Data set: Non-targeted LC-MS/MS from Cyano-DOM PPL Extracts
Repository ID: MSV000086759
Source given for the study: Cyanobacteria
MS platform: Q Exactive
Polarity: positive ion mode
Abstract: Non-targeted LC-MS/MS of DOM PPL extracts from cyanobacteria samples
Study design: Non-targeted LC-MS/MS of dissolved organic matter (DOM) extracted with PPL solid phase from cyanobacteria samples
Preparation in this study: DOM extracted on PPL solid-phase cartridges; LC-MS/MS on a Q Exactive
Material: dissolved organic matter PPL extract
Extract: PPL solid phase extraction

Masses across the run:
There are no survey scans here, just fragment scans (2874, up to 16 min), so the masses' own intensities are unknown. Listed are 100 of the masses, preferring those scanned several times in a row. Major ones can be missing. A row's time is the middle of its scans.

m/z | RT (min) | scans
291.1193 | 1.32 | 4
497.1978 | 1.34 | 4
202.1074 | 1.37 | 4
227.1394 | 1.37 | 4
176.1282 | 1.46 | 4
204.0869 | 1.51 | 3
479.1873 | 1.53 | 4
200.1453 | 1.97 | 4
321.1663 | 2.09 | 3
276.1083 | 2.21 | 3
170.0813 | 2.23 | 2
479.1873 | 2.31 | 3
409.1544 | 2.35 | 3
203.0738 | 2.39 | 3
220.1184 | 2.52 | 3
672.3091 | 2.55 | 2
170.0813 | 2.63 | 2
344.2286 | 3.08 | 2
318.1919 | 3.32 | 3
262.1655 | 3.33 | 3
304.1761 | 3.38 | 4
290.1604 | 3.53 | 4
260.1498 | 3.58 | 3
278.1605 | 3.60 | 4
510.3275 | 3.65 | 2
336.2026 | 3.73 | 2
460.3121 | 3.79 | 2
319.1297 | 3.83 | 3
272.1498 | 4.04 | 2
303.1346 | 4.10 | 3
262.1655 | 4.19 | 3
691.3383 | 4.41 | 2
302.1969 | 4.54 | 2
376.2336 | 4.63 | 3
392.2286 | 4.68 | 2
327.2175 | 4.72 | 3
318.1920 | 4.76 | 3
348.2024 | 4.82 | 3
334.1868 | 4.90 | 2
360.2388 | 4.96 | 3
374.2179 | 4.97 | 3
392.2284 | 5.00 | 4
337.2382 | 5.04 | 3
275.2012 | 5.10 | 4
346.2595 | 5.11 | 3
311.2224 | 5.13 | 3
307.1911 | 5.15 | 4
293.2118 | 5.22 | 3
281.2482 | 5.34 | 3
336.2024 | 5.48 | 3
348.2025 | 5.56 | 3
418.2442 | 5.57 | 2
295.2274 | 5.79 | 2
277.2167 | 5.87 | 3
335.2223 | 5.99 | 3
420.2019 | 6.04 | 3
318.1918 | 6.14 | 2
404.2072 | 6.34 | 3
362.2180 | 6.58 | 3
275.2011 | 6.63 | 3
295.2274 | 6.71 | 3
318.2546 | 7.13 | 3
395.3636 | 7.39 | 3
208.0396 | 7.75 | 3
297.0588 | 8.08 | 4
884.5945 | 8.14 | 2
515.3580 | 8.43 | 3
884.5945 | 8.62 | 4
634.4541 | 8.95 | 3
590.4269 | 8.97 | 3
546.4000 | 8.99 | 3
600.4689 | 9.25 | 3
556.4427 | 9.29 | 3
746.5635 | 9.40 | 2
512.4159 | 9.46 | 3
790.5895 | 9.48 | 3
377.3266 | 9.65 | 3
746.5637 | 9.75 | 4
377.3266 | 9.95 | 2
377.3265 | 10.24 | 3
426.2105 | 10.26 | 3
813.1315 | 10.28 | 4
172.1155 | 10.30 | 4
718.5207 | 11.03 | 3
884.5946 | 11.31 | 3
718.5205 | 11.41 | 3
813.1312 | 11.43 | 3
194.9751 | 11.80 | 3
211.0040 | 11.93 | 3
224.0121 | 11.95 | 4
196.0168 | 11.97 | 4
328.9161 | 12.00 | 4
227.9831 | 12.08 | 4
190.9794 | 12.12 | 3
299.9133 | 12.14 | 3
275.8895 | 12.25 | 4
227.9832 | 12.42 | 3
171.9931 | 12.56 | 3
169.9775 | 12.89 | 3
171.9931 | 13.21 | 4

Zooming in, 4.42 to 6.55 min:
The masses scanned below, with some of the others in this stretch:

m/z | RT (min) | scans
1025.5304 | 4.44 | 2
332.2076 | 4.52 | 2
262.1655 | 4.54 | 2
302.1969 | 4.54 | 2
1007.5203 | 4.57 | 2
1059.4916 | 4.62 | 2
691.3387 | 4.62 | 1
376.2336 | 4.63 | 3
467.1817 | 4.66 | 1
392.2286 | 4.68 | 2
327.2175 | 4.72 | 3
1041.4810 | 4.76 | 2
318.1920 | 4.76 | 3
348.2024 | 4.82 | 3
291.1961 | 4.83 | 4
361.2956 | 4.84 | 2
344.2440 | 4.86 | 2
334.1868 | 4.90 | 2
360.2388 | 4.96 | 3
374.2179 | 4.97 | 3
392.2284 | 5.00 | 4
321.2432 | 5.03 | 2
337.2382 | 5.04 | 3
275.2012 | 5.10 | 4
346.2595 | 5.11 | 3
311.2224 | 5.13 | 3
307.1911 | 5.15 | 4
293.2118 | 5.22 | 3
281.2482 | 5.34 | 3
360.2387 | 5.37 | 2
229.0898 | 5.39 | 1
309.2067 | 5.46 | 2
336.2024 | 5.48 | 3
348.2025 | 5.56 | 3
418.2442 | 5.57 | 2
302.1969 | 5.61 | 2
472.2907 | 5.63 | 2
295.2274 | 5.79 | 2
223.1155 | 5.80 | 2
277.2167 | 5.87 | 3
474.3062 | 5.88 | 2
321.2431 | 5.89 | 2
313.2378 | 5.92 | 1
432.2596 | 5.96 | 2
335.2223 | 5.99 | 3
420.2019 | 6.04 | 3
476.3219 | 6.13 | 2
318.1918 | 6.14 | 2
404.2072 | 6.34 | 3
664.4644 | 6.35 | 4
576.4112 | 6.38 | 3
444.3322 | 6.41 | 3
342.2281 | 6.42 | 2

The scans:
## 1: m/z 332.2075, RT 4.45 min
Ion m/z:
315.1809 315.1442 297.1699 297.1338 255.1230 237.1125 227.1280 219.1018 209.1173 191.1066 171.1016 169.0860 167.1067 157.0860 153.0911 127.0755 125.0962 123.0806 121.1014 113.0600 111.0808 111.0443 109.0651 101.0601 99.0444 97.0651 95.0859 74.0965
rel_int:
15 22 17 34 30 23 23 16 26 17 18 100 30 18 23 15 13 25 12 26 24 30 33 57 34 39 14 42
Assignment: Ion formula probably C16H30NO6+. This scan alone may not settle the call. (p = 0.74).
Peaks:
  m/z 315.1809 C16H27O6+ (NH3 lost)
  m/z 297.1699 C16H25O5+ (H2O + NH3 lost)
  m/z 255.1230 C13H19O5+
  m/z 237.1125 C13H17O4+
  m/z 227.1280 C12H19O4+
  m/z 219.1018 C13H15O3+
  m/z 171.1016 C9H15O3+
  m/z 169.0860 C9H13O3+
  m/z 167.1067 C10H15O2+
  m/z 157.0860 C8H13O3+
  m/z 153.0911 C9H13O2+
  m/z 127.0755 C7H11O2+
  m/z 125.0962 C8H13O+
  m/z 123.0806 C8H11O+
  m/z 121.1014 C9H13+
  m/z 113.0600 C6H9O2+
  m/z 111.0808 C7H11O+
  m/z 111.0443 C6H7O2+
  m/z 109.0651 C7H9O+
  m/z 101.0601 C5H9O2+
  m/z 99.0444 C5H7O2+
  m/z 97.0651 C6H9O+
  m/z 95.0859 C7H11+

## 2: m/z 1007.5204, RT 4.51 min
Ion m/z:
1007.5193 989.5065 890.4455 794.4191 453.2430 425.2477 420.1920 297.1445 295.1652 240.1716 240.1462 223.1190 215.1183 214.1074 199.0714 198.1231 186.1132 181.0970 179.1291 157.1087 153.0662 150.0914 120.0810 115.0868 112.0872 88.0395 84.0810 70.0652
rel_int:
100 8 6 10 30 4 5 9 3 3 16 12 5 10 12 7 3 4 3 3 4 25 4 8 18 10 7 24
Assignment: Likely formula C49H70N10O13 ([M+H]+, ion C49H71N10O13+). This scan alone may not settle the call. (p = 0.75).
Peaks:
  m/z 1007.5193 C49H71N10O13+ (precursor)
  m/z 989.5065 C49H69N10O12+ (H2O lost)
  m/z 297.1445 C14H21N2O5+
  m/z 295.1652 C15H23N2O4+
  m/z 240.1716 C12H22N3O2+
  m/z 240.1462 C10H18N5O2+
  m/z 223.1190 C10H15N4O2+
  m/z 215.1183 C13H15N2O+
  m/z 214.1074 C10H16NO4+
  m/z 199.0714 C8H11N2O4+
  m/z 198.1231 C9H16N3O2+
  m/z 186.1132 C9H16NO3+
  m/z 181.0970 C9H13N2O2+
  m/z 179.1291 C9H15N4+
  m/z 157.1087 C6H13N4O+
  m/z 153.0662 C7H9N2O2+
  m/z 150.0914 C9H12NO+
  m/z 120.0810 C8H10N+
  m/z 115.0868 C5H11N2O+
  m/z 112.0872 C5H10N3+
  m/z 88.0395 C3H6NO2+
  m/z 84.0810 C5H10N+
  m/z 70.0652 C4H8N+
Possible structures for C49H70N10O13 [M+H]+ (probability):
  Cyanopeptolin 1007, CCCCCC(=O)NC(CC(=O)O)C(=O)NC1C(=O)NC(CCCNC(=N)N)C(=O)NC2CCC(O)N(C2=O)C(Cc2ccccc2)C(=O)N(C)C(Cc2ccc(O)cc2)C(=O)NC(C(C)C)C(=O)OC1C: 0.29
  none of these: 0.71

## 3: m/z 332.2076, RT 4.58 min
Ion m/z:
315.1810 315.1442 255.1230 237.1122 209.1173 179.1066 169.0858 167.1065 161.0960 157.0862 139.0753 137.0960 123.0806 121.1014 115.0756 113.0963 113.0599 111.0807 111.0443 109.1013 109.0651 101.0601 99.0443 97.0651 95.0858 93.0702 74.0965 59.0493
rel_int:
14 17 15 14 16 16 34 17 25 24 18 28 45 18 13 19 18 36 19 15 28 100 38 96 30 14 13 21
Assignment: Ion formula probably C16H30NO6+. This scan alone may not settle the call. (p = 0.89).
Peaks:
  m/z 315.1810 C16H27O6+ (NH3 lost)
  m/z 255.1230 C13H19O5+
  m/z 237.1122 C13H17O4+
  m/z 179.1066 C11H15O2+
  m/z 169.0858 C9H13O3+
  m/z 167.1065 C10H15O2+
  m/z 161.0960 C11H13O+
  m/z 157.0862 C8H13O3+
  m/z 139.0753 C8H11O2+
  m/z 137.0960 C9H13O+
  m/z 123.0806 C8H11O+
  m/z 121.1014 C9H13+
  m/z 115.0756 C6H11O2+
  m/z 113.0963 C7H13O+
  m/z 113.0599 C6H9O2+
  m/z 111.0807 C7H11O+
  m/z 111.0443 C6H7O2+
  m/z 109.1013 C8H13+
  m/z 109.0651 C7H9O+
  m/z 101.0601 C5H9O2+
  m/z 99.0443 C5H7O2+
  m/z 97.0651 C6H9O+
  m/z 95.0858 C7H11+
  m/z 93.0702 C7H9+
  m/z 59.0493 C3H7O+

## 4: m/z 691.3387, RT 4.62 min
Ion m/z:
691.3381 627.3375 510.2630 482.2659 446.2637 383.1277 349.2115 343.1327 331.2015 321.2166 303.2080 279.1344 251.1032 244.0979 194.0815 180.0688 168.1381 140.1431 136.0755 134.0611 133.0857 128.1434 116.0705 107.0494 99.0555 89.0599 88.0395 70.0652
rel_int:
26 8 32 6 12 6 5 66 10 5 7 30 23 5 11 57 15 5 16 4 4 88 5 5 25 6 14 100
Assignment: [M+H]+ of C34H50N4O9S; a weak lead is Microginin 690, CCCCCCCC(N)C(O)C(=O)NC(Cc1ccc(O)cc1)C(=O)N(C)C(CC[S+](C)[O-])C(=O)NC(Cc1ccc(O)cc1)C(=O)O or something close to it. (p = 0.57). Likely class: Peptidomimetics.
Peaks:
  m/z 691.3381 C34H51N4O9S+ (precursor)
  m/z 627.3375 C33H47N4O8+ (CH4OS lost)
  m/z 482.2659 C27H36N3O5+
  m/z 383.1277 C17H23N2O6S+
  m/z 349.2115 C19H29N2O4+
  m/z 331.2015 C19H27N2O3+
  m/z 321.2166 C18H29N2O3+
  m/z 303.2080 C18H27N2O2+
  m/z 279.1344 C14H19N2O4+
  m/z 251.1032 C12H15N2O4+
  m/z 244.0979 C14H14NO3+
  m/z 194.0815 C10H12NO3+
  m/z 180.0688 C6H14NO3S+
  m/z 168.1381 C10H18NO+
  m/z 140.1431 C9H18N+
  m/z 136.0755 C8H10NO+
  m/z 128.1434 C8H18N+
  m/z 116.0705 C5H10NO2+
  m/z 107.0494 C7H7O+
  m/z 99.0555 C4H7N2O+
  m/z 88.0395 C3H6NO2+
  m/z 70.0652 C4H8N+

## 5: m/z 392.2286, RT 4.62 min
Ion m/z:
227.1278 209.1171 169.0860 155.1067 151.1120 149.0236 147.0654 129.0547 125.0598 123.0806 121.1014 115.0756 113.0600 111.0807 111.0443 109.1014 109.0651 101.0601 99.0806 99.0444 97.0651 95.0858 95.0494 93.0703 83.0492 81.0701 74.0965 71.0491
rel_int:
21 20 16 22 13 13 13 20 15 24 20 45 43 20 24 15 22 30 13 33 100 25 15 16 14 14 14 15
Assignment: Ion formula probably C18H34NO8+. (p = 0.84).
Peaks:
  m/z 227.1278 C12H19O4+
  m/z 209.1171 C12H17O3+
  m/z 169.0860 C9H13O3+
  m/z 155.1067 C9H15O2+
  m/z 151.1120 C10H15O+
  m/z 149.0236 C8H5O3+
  m/z 147.0654 C6H11O4+
  m/z 129.0547 C6H9O3+
  m/z 125.0598 C7H9O2+
  m/z 123.0806 C8H11O+
  m/z 121.1014 C9H13+
  m/z 115.0756 C6H11O2+
  m/z 113.0600 C6H9O2+
  m/z 111.0807 C7H11O+
  m/z 111.0443 C6H7O2+
  m/z 109.1014 C8H13+
  m/z 109.0651 C7H9O+
  m/z 101.0601 C5H9O2+
  m/z 99.0806 C6H11O+
  m/z 99.0444 C5H7O2+
  m/z 97.0651 C6H9O+
  m/z 95.0858 C7H11+
  m/z 95.0494 C6H7O+
  m/z 93.0703 C7H9+
  m/z 83.0492 C5H7O+
  m/z 81.0701 C6H9+
  m/z 74.0965 C4H12N+
  m/z 71.0491 C4H7O+

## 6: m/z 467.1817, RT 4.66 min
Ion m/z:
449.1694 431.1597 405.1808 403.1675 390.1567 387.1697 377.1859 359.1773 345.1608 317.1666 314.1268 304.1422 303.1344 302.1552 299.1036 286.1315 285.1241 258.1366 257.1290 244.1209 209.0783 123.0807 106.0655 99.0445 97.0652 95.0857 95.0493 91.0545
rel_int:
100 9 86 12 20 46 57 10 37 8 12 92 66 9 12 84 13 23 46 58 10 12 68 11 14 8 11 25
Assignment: Likely formula C25H26N2O7 ([M+H]+, ion C25H27N2O7+). (p = 0.77).
Peaks:
  m/z 449.1694 C25H25N2O6+ (H2O lost)
  m/z 431.1597 C25H23N2O5+ (2 H2O lost)
  m/z 405.1808 C24H25N2O4+ (CH2O3 lost)
  m/z 390.1567 C20H24NO7+ (C5H3N lost)
  m/z 387.1697 C24H23N2O3+ (CH4O4 lost)
  m/z 377.1859 C23H25N2O3+ (C2H2O4 lost)
  m/z 359.1773 C23H23N2O2+
  m/z 345.1608 C22H21N2O2+
  m/z 314.1268 C17H18N2O4+•
  m/z 304.1422 C16H20N2O4+•
  m/z 303.1344 C16H19N2O4+
  m/z 302.1552 C21H20NO+
  m/z 299.1036 C16H15N2O4+
  m/z 286.1315 C16H18N2O3+•
  m/z 285.1241 C16H17N2O3+
  m/z 258.1366 C15H18N2O2+•
  m/z 257.1290 C15H17N2O2+
  m/z 244.1209 C14H16N2O2+•
  m/z 123.0807 C8H11O+
  m/z 106.0655 C7H8N+
  m/z 99.0445 C5H7O2+
  m/z 97.0652 C6H9O+
  m/z 95.0857 C7H11+
  m/z 95.0493 C6H7O+
  m/z 91.0545 C7H7+

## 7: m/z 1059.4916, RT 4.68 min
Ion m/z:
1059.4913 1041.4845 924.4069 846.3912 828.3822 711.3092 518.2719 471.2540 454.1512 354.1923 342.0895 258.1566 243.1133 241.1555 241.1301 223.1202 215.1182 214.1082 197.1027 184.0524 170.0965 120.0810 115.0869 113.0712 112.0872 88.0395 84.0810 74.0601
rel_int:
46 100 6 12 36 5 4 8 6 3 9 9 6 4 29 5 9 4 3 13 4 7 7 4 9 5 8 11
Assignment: Ion formula probably C49H72ClN10O14+. This ion alone may not settle the call. (p = 0.82).
Peaks:
  m/z 1059.4913 C49H72ClN10O14+ (precursor)
  m/z 1041.4845 C49H70ClN10O13+ (H2O lost)
  m/z 243.1133 C14H15N2O2+
  m/z 241.1301 C10H17N4O3+
  m/z 223.1202 C9H20ClN2O2+
  m/z 215.1182 C13H15N2O+
  m/z 184.0524 C9H11ClNO+
  m/z 120.0810 C8H10N+
  m/z 115.0869 C5H11N2O+
  m/z 113.0712 C5H9N2O+
  m/z 112.0872 C5H10N3+
  m/z 88.0395 C3H6NO2+
  m/z 84.0810 C5H10N+
  m/z 74.0601 C3H8NO+

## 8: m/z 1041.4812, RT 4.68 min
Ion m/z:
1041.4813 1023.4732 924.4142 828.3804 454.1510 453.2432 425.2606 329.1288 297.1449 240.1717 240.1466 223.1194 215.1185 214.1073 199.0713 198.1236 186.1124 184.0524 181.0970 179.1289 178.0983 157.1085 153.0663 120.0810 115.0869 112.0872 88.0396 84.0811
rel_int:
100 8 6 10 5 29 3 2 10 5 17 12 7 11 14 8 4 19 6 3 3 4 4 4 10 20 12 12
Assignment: [M+H]+ of C49H69ClN10O13; a weak lead is Cyanopeptolin 1041, CCCCCC(=O)NC(CC(=O)O)C(=O)NC1C(=O)NC(CCCNC(=N)N)C(=O)NC2CCC(O)N(C2=O)C(Cc2ccccc2)C(=O)N(C)C(Cc2ccc(O)c(Cl)c2)C(=O)NC(C(C)C)C(=O)OC1C or something close to it. (p = 0.66).
Peaks:
  m/z 1041.4813 C49H70ClN10O13+ (precursor)
  m/z 1023.4732 C49H68ClN10O12+ (H2O lost)
  m/z 240.1717 C12H22N3O2+
  m/z 223.1194 C10H15N4O2+
  m/z 215.1185 C13H15N2O+
  m/z 186.1124 C9H16NO3+
  m/z 184.0524 C9H11ClNO+
  m/z 179.1289 C9H15N4+
  m/z 178.0983 C9H12N3O+
  m/z 157.1085 C6H13N4O+
  m/z 153.0663 C7H9N2O2+
  m/z 120.0810 C8H10N+
  m/z 115.0869 C5H11N2O+
  m/z 112.0872 C5H10N3+
  m/z 88.0396 C3H6NO2+
  m/z 84.0811 C5H10N+

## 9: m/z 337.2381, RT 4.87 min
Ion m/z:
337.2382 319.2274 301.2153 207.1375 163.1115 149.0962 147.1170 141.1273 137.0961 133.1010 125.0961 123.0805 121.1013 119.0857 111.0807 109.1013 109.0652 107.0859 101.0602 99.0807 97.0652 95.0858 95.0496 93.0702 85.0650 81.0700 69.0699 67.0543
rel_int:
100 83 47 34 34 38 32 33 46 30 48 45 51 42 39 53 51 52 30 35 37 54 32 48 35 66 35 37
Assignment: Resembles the [M+H-H2O]+ spectrum of FA 18:3;O2 (m/z 293.2111); the precursor differs by +C2H4O. 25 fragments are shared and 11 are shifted. That gives C20H33O4+. The link is tentative.
Peaks:
  m/z 337.2382 C20H33O4+ (precursor)
  m/z 319.2274 C20H31O3+ (H2O lost)
  m/z 207.1375 C13H19O2+
  m/z 163.1115 C11H15O+
  m/z 149.0962 C10H13O+
  m/z 147.1170 C11H15+
  m/z 141.1273 C9H17O+
  m/z 137.0961 C9H13O+
  m/z 133.1010 C10H13+
  m/z 125.0961 C8H13O+
  m/z 123.0805 C8H11O+
  m/z 121.1013 C9H13+
  m/z 119.0857 C9H11+
  m/z 111.0807 C7H11O+
  m/z 109.1013 C8H13+
  m/z 109.0652 C7H9O+
  m/z 107.0859 C8H11+
  m/z 101.0602 C5H9O2+
  m/z 99.0807 C6H11O+
  m/z 97.0652 C6H9O+
  m/z 95.0858 C7H11+
  m/z 95.0496 C6H7O+
  m/z 93.0702 C7H9+
  m/z 85.0650 C5H9O+
  m/z 81.0700 C6H9+
  m/z 69.0699 C5H9+
  m/z 67.0543 C5H7+

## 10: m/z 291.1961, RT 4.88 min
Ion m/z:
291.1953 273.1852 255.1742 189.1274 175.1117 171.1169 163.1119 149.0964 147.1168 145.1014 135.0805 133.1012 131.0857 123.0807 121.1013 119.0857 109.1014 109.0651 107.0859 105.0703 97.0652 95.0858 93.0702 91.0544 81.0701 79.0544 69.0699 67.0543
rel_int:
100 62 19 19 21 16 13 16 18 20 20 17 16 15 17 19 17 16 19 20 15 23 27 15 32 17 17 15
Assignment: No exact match. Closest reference: FA 18:4;O ([M+H-H2O]+ 275.2006), shifted by +15.9949 (+O). 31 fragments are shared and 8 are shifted. That gives C18H27O3+. Suggests an extra oxygen (hydroxylated or oxidized form). The formula is firmer than the structure.
Peaks:
  m/z 291.1953 C18H27O3+ (precursor)
  m/z 273.1852 C18H25O2+ (H2O lost)
  m/z 189.1274 C13H17O+
  m/z 175.1117 C12H15O+
  m/z 171.1169 C13H15+
  m/z 163.1119 C11H15O+
  m/z 149.0964 C10H13O+
  m/z 147.1168 C11H15+
  m/z 145.1014 C11H13+
  m/z 135.0805 C9H11O+
  m/z 133.1012 C10H13+
  m/z 131.0857 C10H11+
  m/z 123.0807 C8H11O+
  m/z 121.1013 C9H13+
  m/z 119.0857 C9H11+
  m/z 109.1014 C8H13+
  m/z 109.0651 C7H9O+
  m/z 107.0859 C8H11+
  m/z 105.0703 C8H9+
  m/z 97.0652 C6H9O+
  m/z 95.0858 C7H11+
  m/z 93.0702 C7H9+
  m/z 91.0544 C7H7+
  m/z 81.0701 C6H9+
  m/z 79.0544 C6H7+
  m/z 69.0699 C5H9+
  m/z 67.0543 C5H7+

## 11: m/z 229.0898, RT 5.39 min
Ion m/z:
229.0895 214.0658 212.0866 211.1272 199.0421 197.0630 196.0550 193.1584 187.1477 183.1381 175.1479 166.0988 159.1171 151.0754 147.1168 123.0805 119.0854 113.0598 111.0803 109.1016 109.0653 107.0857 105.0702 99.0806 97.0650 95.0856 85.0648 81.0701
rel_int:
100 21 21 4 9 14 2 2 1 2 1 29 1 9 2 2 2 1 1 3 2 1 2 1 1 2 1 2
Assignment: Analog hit: Tolmesoxide | COc1cc(C)c([S+](C)[O-])cc1OC | [M+H]+ | delta +14.0157 | +CH2. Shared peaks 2, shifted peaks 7. Likely C11H16O3S, observed as [M+H]+. The formula is firmer than the structure.
Peaks:
  m/z 229.0895 C11H17O3S+ (precursor)
  m/z 214.0658 C10H14O3S+•
  m/z 212.0866 C11H16O2S+•
  m/z 199.0421 C9H11O3S+ (C2H6 lost)
  m/z 197.0630 C10H13O2S+ (CH4O lost)
  m/z 166.0988 C10H14O2+•
  m/z 151.0754 C9H11O2+ (C2H6OS lost)
  m/z 123.0805 C8H11O+
  m/z 109.0653 C7H9O+
  m/z 105.0702 C8H9+
  m/z 95.0856 C7H11+
  m/z 81.0701 C6H9+

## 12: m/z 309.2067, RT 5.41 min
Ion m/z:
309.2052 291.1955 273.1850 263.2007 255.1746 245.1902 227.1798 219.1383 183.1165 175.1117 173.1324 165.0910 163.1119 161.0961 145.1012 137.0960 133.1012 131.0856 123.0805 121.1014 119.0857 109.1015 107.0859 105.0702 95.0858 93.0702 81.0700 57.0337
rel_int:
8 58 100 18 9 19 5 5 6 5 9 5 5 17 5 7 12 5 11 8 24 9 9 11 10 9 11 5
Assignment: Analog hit: FA 18:2;O3 | [M+H-H2O]+ | delta -2.0157 | -H2. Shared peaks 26, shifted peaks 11. That gives C18H29O4+. The formula is firmer than the structure.
Peaks:
  m/z 309.2052 C18H29O4+ (precursor)
  m/z 291.1955 C18H27O3+ (H2O lost)
  m/z 273.1850 C18H25O2+ (2 H2O lost)
  m/z 255.1746 C18H23O+ (3 H2O lost)
  m/z 227.1798 C17H23+
  m/z 175.1117 C12H15O+
  m/z 173.1324 C13H17+
  m/z 163.1119 C11H15O+
  m/z 161.0961 C11H13O+
  m/z 145.1012 C11H13+
  m/z 137.0960 C9H13O+
  m/z 133.1012 C10H13+
  m/z 131.0856 C10H11+
  m/z 123.0805 C8H11O+
  m/z 121.1014 C9H13+
  m/z 119.0857 C9H11+
  m/z 109.1015 C8H13+
  m/z 107.0859 C8H11+
  m/z 105.0702 C8H9+
  m/z 95.0858 C7H11+
  m/z 93.0702 C7H9+
  m/z 81.0700 C6H9+

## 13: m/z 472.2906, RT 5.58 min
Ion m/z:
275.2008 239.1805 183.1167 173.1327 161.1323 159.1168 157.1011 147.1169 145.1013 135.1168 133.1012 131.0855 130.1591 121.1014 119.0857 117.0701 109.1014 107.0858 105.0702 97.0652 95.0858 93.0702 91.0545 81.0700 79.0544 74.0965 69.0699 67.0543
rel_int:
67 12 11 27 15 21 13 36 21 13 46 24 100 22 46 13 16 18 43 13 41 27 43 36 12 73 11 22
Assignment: Ion formula probably C24H42NO8+. (p = 0.62).
Peaks:
  m/z 275.2008 C18H27O2+
  m/z 239.1805 C18H23+
  m/z 183.1167 C14H15+
  m/z 173.1327 C13H17+
  m/z 161.1323 C12H17+
  m/z 159.1168 C12H15+
  m/z 157.1011 C12H13+
  m/z 147.1169 C11H15+
  m/z 145.1013 C11H13+
  m/z 135.1168 C10H15+
  m/z 133.1012 C10H13+
  m/z 131.0855 C10H11+
  m/z 121.1014 C9H13+
  m/z 119.0857 C9H11+
  m/z 117.0701 C9H9+
  m/z 109.1014 C8H13+
  m/z 107.0858 C8H11+
  m/z 105.0702 C8H9+
  m/z 97.0652 C6H9O+
  m/z 95.0858 C7H11+
  m/z 93.0702 C7H9+
  m/z 91.0545 C7H7+
  m/z 81.0700 C6H9+
  m/z 79.0544 C6H7+
  m/z 69.0699 C5H9+
  m/z 67.0543 C5H7+

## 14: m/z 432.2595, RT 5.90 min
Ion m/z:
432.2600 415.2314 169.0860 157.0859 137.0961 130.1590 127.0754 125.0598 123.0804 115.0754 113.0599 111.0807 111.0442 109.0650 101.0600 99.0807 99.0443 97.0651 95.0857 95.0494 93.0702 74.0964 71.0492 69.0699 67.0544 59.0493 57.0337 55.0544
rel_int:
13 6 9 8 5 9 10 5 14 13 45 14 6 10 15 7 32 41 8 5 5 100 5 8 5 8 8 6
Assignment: Ion formula probably C21H38NO8+. (p = 0.89).
Peaks:
  m/z 432.2600 C21H38NO8+ (precursor)
  m/z 415.2314 C21H35O8+ (NH3 lost)
  m/z 169.0860 C9H13O3+
  m/z 157.0859 C8H13O3+
  m/z 137.0961 C9H13O+
  m/z 127.0754 C7H11O2+
  m/z 125.0598 C7H9O2+
  m/z 123.0804 C8H11O+
  m/z 115.0754 C6H11O2+
  m/z 113.0599 C6H9O2+
  m/z 111.0807 C7H11O+
  m/z 111.0442 C6H7O2+
  m/z 109.0650 C7H9O+
  m/z 101.0600 C5H9O2+
  m/z 99.0807 C6H11O+
  m/z 99.0443 C5H7O2+
  m/z 97.0651 C6H9O+
  m/z 95.0857 C7H11+
  m/z 95.0494 C6H7O+
  m/z 93.0702 C7H9+
  m/z 71.0492 C4H7O+
  m/z 69.0699 C5H9+
  m/z 67.0544 C5H7+
  m/z 59.0493 C3H7O+
  m/z 57.0337 C3H5O+
  m/z 55.0544 C4H7+

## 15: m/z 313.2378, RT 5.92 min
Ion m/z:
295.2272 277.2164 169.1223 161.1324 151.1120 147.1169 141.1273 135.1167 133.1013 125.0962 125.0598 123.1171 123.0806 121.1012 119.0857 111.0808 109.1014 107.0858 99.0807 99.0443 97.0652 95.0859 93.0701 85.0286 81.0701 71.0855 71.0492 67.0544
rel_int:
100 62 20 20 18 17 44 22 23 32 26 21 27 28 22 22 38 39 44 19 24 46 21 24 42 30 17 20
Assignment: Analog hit: 8-hydroxy-8-(3-octyloxiran-2-yl)octanoic acid | CCCCCCCCC1OC1C(O)CCCCCCC(=O)O | [M+H-H2O]+ | delta +15.9949 | +O. 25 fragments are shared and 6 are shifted. Ion formula C18H33O4+. The scaffold is a hypothesis.
Peaks:
  m/z 295.2272 C18H31O3+ (H2O lost)
  m/z 277.2164 C18H29O2+ (2 H2O lost)
  m/z 161.1324 C12H17+
  m/z 151.1120 C10H15O+
  m/z 147.1169 C11H15+
  m/z 141.1273 C9H17O+
  m/z 135.1167 C10H15+
  m/z 125.0962 C8H13O+
  m/z 125.0598 C7H9O2+
  m/z 123.1171 C9H15+
  m/z 123.0806 C8H11O+
  m/z 121.1012 C9H13+
  m/z 119.0857 C9H11+
  m/z 111.0808 C7H11O+
  m/z 109.1014 C8H13+
  m/z 107.0858 C8H11+
  m/z 99.0807 C6H11O+
  m/z 97.0652 C6H9O+
  m/z 95.0859 C7H11+
  m/z 93.0701 C7H9+
  m/z 81.0701 C6H9+
  m/z 71.0855 C5H11+
  m/z 71.0492 C4H7O+
  m/z 67.0544 C5H7+

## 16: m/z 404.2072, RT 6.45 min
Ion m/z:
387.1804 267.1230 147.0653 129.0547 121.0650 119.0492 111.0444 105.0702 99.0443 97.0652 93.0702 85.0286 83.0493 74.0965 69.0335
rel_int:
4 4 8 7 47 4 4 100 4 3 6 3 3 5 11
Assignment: Likely formula C22H26O6 ([M+NH4]+, ion C22H30NO6+). (p = 0.97).
Peaks:
  m/z 387.1804 C22H27O6+ (NH3 lost)
  m/z 267.1230 C14H19O5+
  m/z 147.0653 C6H11O4+
  m/z 129.0547 C6H9O3+
  m/z 121.0650 C8H9O+
  m/z 119.0492 C8H7O+
  m/z 105.0702 C8H9+
  m/z 99.0443 C5H7O2+
  m/z 93.0702 C7H9+
  m/z 69.0335 C4H5O+
Possible structures for C22H26O6 [M+NH4]+ (probability):
  Cc1ccc(C2OC3COC(c4ccc(C)cc4)OC3C(C(O)CO)O2)cc1: 0.47
  Cc1ccc(C2OCC(C(O)C(O)C3COC(c4ccc(C)cc4)O3)O2)cc1: 0.09
  Cc1ccccc1C1OC2COC(c3ccccc3C)OC2C(C(O)CO)O1: 0.04
  Cc1ccc(C2OCC(C3OC(c4ccc(C)cc4)OC3C(O)CO)O2)cc1: 0.03
  none of these: 0.37

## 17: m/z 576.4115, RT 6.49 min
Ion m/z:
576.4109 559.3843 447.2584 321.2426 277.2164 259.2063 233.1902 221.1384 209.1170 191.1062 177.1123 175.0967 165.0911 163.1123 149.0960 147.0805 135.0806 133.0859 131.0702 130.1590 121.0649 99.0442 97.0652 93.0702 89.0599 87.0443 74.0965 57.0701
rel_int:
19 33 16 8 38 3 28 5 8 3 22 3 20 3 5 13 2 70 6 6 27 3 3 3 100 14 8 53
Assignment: Ion formula C30H58NO9+; adduct and structure open. (p = 1.00).
Peaks:
  m/z 576.4109 C30H58NO9+ (precursor)
  m/z 559.3843 C30H55O9+ (NH3 lost)
  m/z 447.2584 C22H39O9+
  m/z 277.2164 C18H29O2+
  m/z 233.1902 C16H25O+
  m/z 221.1384 C10H21O5+
  m/z 209.1170 C12H17O3+
  m/z 177.1123 C8H17O4+
  m/z 165.0911 C10H13O2+
  m/z 149.0960 C10H13O+
  m/z 147.0805 C10H11O+
  m/z 133.0859 C6H13O3+
  m/z 131.0702 C6H11O3+
  m/z 121.0649 C8H9O+
  m/z 89.0599 C4H9O2+
  m/z 87.0443 C4H7O2+
  m/z 57.0701 C4H9+

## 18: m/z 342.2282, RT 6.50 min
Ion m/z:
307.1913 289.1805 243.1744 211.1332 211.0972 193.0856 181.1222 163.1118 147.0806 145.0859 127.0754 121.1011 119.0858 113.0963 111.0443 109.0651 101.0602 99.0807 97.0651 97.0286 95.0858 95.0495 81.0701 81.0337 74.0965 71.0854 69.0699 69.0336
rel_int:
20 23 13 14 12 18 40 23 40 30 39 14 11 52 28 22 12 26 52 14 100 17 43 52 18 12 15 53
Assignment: Likely formula C18H28O5 ([M+NH4]+, ion C18H32NO5+). (p = 0.94).
Peaks:
  m/z 307.1913 C18H27O4+ (H2O + NH3 lost)
  m/z 289.1805 C18H25O3+ (2 H2O + NH3 lost)
  m/z 243.1744 C17H23O+
  m/z 211.1332 C12H19O3+
  m/z 211.0972 C11H15O4+
  m/z 181.1222 C11H17O2+
  m/z 163.1118 C11H15O+
  m/z 147.0806 C10H11O+
  m/z 145.0859 C7H13O3+
  m/z 127.0754 C7H11O2+
  m/z 121.1011 C9H13+
  m/z 119.0858 C9H11+
  m/z 113.0963 C7H13O+
  m/z 111.0443 C6H7O2+
  m/z 109.0651 C7H9O+
  m/z 101.0602 C5H9O2+
  m/z 99.0807 C6H11O+
  m/z 97.0651 C6H9O+
  m/z 97.0286 C5H5O2+
  m/z 95.0858 C7H11+
  m/z 95.0495 C6H7O+
  m/z 81.0701 C6H9+
  m/z 81.0337 C5H5O+
  m/z 71.0854 C5H11+
  m/z 69.0699 C5H9+
  m/z 69.0336 C4H5O+

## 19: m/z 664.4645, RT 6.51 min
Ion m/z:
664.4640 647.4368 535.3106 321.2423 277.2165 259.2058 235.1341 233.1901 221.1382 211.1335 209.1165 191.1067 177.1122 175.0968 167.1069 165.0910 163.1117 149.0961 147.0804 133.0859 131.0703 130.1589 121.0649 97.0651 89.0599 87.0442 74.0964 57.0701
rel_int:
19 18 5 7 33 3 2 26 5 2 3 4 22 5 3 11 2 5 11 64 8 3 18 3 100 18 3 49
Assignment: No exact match. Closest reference: Nonoxynol-9, CCCCCCCCCc1ccc(OCCOCCOCCOCCOCCOCCOCCOCCOCCO)cc1 ([M+NH4]+ 634.4525), shifted by +30.0106 (+CH2O). 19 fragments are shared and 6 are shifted. Likely C34H62O11, observed as [M+NH4]+. Treat the relationship as a lead only.
Peaks:
  m/z 664.4640 C34H66NO11+ (precursor)
  m/z 647.4368 C34H63O11+ (NH3 lost)
  m/z 321.2423 C20H33O3+
  m/z 277.2165 C18H29O2+
  m/z 221.1382 C10H21O5+
  m/z 211.1335 C12H19O3+
  m/z 209.1165 C12H17O3+
  m/z 191.1067 C12H15O2+
  m/z 177.1122 C8H17O4+
  m/z 175.0968 C8H15O4+
  m/z 165.0910 C10H13O2+
  m/z 163.1117 C11H15O+
  m/z 149.0961 C10H13O+
  m/z 147.0804 C10H11O+
  m/z 133.0859 C6H13O3+
  m/z 131.0703 C6H11O3+
  m/z 121.0649 C8H9O+
  m/z 89.0599 C4H9O2+
  m/z 87.0442 C4H7O2+
  m/z 57.0701 C4H9+

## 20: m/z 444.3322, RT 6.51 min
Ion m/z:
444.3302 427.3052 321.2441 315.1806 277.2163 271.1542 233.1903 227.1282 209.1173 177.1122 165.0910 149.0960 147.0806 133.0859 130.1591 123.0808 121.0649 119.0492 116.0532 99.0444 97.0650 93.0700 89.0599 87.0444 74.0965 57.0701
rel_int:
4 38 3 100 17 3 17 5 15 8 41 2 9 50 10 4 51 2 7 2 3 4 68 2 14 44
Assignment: Ion formula C24H46NO6+; adduct and structure open. (p = 1.00). Likely class: Benzene and substituted derivatives.
Peaks:
  m/z 444.3302 C24H46NO6+ (precursor)
  m/z 427.3052 C24H43O6+ (NH3 lost)
  m/z 315.1806 C16H27O6+
  m/z 233.1903 C16H25O+
  m/z 227.1282 C12H19O4+
  m/z 209.1173 C12H17O3+
  m/z 165.0910 C10H13O2+
  m/z 147.0806 C10H11O+
  m/z 121.0649 C8H9O+
  m/z 93.0700 C7H9+
  m/z 57.0701 C4H9+

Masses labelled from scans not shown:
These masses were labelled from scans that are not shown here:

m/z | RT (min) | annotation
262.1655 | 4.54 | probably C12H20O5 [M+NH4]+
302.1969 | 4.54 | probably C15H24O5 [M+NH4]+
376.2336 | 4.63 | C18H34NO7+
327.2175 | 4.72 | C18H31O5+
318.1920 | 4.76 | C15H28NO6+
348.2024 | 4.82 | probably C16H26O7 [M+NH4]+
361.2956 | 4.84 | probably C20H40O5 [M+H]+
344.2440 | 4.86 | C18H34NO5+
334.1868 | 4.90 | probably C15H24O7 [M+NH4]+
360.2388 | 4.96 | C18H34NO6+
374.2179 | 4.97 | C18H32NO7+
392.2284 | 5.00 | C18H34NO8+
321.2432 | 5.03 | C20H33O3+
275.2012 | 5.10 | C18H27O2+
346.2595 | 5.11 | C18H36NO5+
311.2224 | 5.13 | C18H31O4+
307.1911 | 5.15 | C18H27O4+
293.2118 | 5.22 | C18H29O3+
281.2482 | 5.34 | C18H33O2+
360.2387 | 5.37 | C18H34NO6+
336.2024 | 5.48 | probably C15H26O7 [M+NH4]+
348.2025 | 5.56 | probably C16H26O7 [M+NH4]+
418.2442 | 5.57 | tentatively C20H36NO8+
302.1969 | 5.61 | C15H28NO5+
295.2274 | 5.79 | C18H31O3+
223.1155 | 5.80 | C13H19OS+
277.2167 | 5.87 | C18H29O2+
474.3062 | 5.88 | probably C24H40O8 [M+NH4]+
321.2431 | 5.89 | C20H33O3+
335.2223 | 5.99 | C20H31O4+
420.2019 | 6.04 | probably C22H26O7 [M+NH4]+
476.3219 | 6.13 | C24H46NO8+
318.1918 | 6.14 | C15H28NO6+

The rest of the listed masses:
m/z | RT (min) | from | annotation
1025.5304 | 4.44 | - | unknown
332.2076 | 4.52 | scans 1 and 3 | tentatively C16H30NO6+
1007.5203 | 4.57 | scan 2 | probably C49H70N10O13 [M+H]+
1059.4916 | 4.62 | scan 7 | tentatively C49H72ClN10O14+
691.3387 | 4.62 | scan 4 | tentatively Microginin 690 or an isomer, C34H50N4O9S [M+H]+
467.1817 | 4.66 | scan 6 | probably C25H26N2O7 [M+H]+
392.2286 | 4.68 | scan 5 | tentatively C18H34NO8+
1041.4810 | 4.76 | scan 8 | tentatively Cyanopeptolin 1041 or an isomer, C49H69ClN10O13 [M+H]+
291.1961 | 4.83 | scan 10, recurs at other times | C18H27O3+ (perhaps background, or a peak's tail)
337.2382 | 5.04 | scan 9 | C20H33O4+
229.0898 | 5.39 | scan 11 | probably C11H16O3S [M+H]+
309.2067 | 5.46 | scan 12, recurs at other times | C18H29O4+ (perhaps background, or a peak's tail)
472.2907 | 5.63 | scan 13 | tentatively C24H42NO8+
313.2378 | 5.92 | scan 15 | C18H33O4+
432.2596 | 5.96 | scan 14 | tentatively C21H38NO8+
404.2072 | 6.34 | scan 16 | probably C22H26O6 [M+NH4]+
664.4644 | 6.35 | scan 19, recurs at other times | probably C34H62O11 [M+NH4]+ (perhaps background, or a peak's tail)
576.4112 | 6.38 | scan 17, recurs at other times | C30H58NO9+ (perhaps background, or a peak's tail)
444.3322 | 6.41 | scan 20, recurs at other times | C24H46NO6+ (perhaps background, or a peak's tail)
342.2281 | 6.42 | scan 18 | probably C18H28O5 [M+NH4]+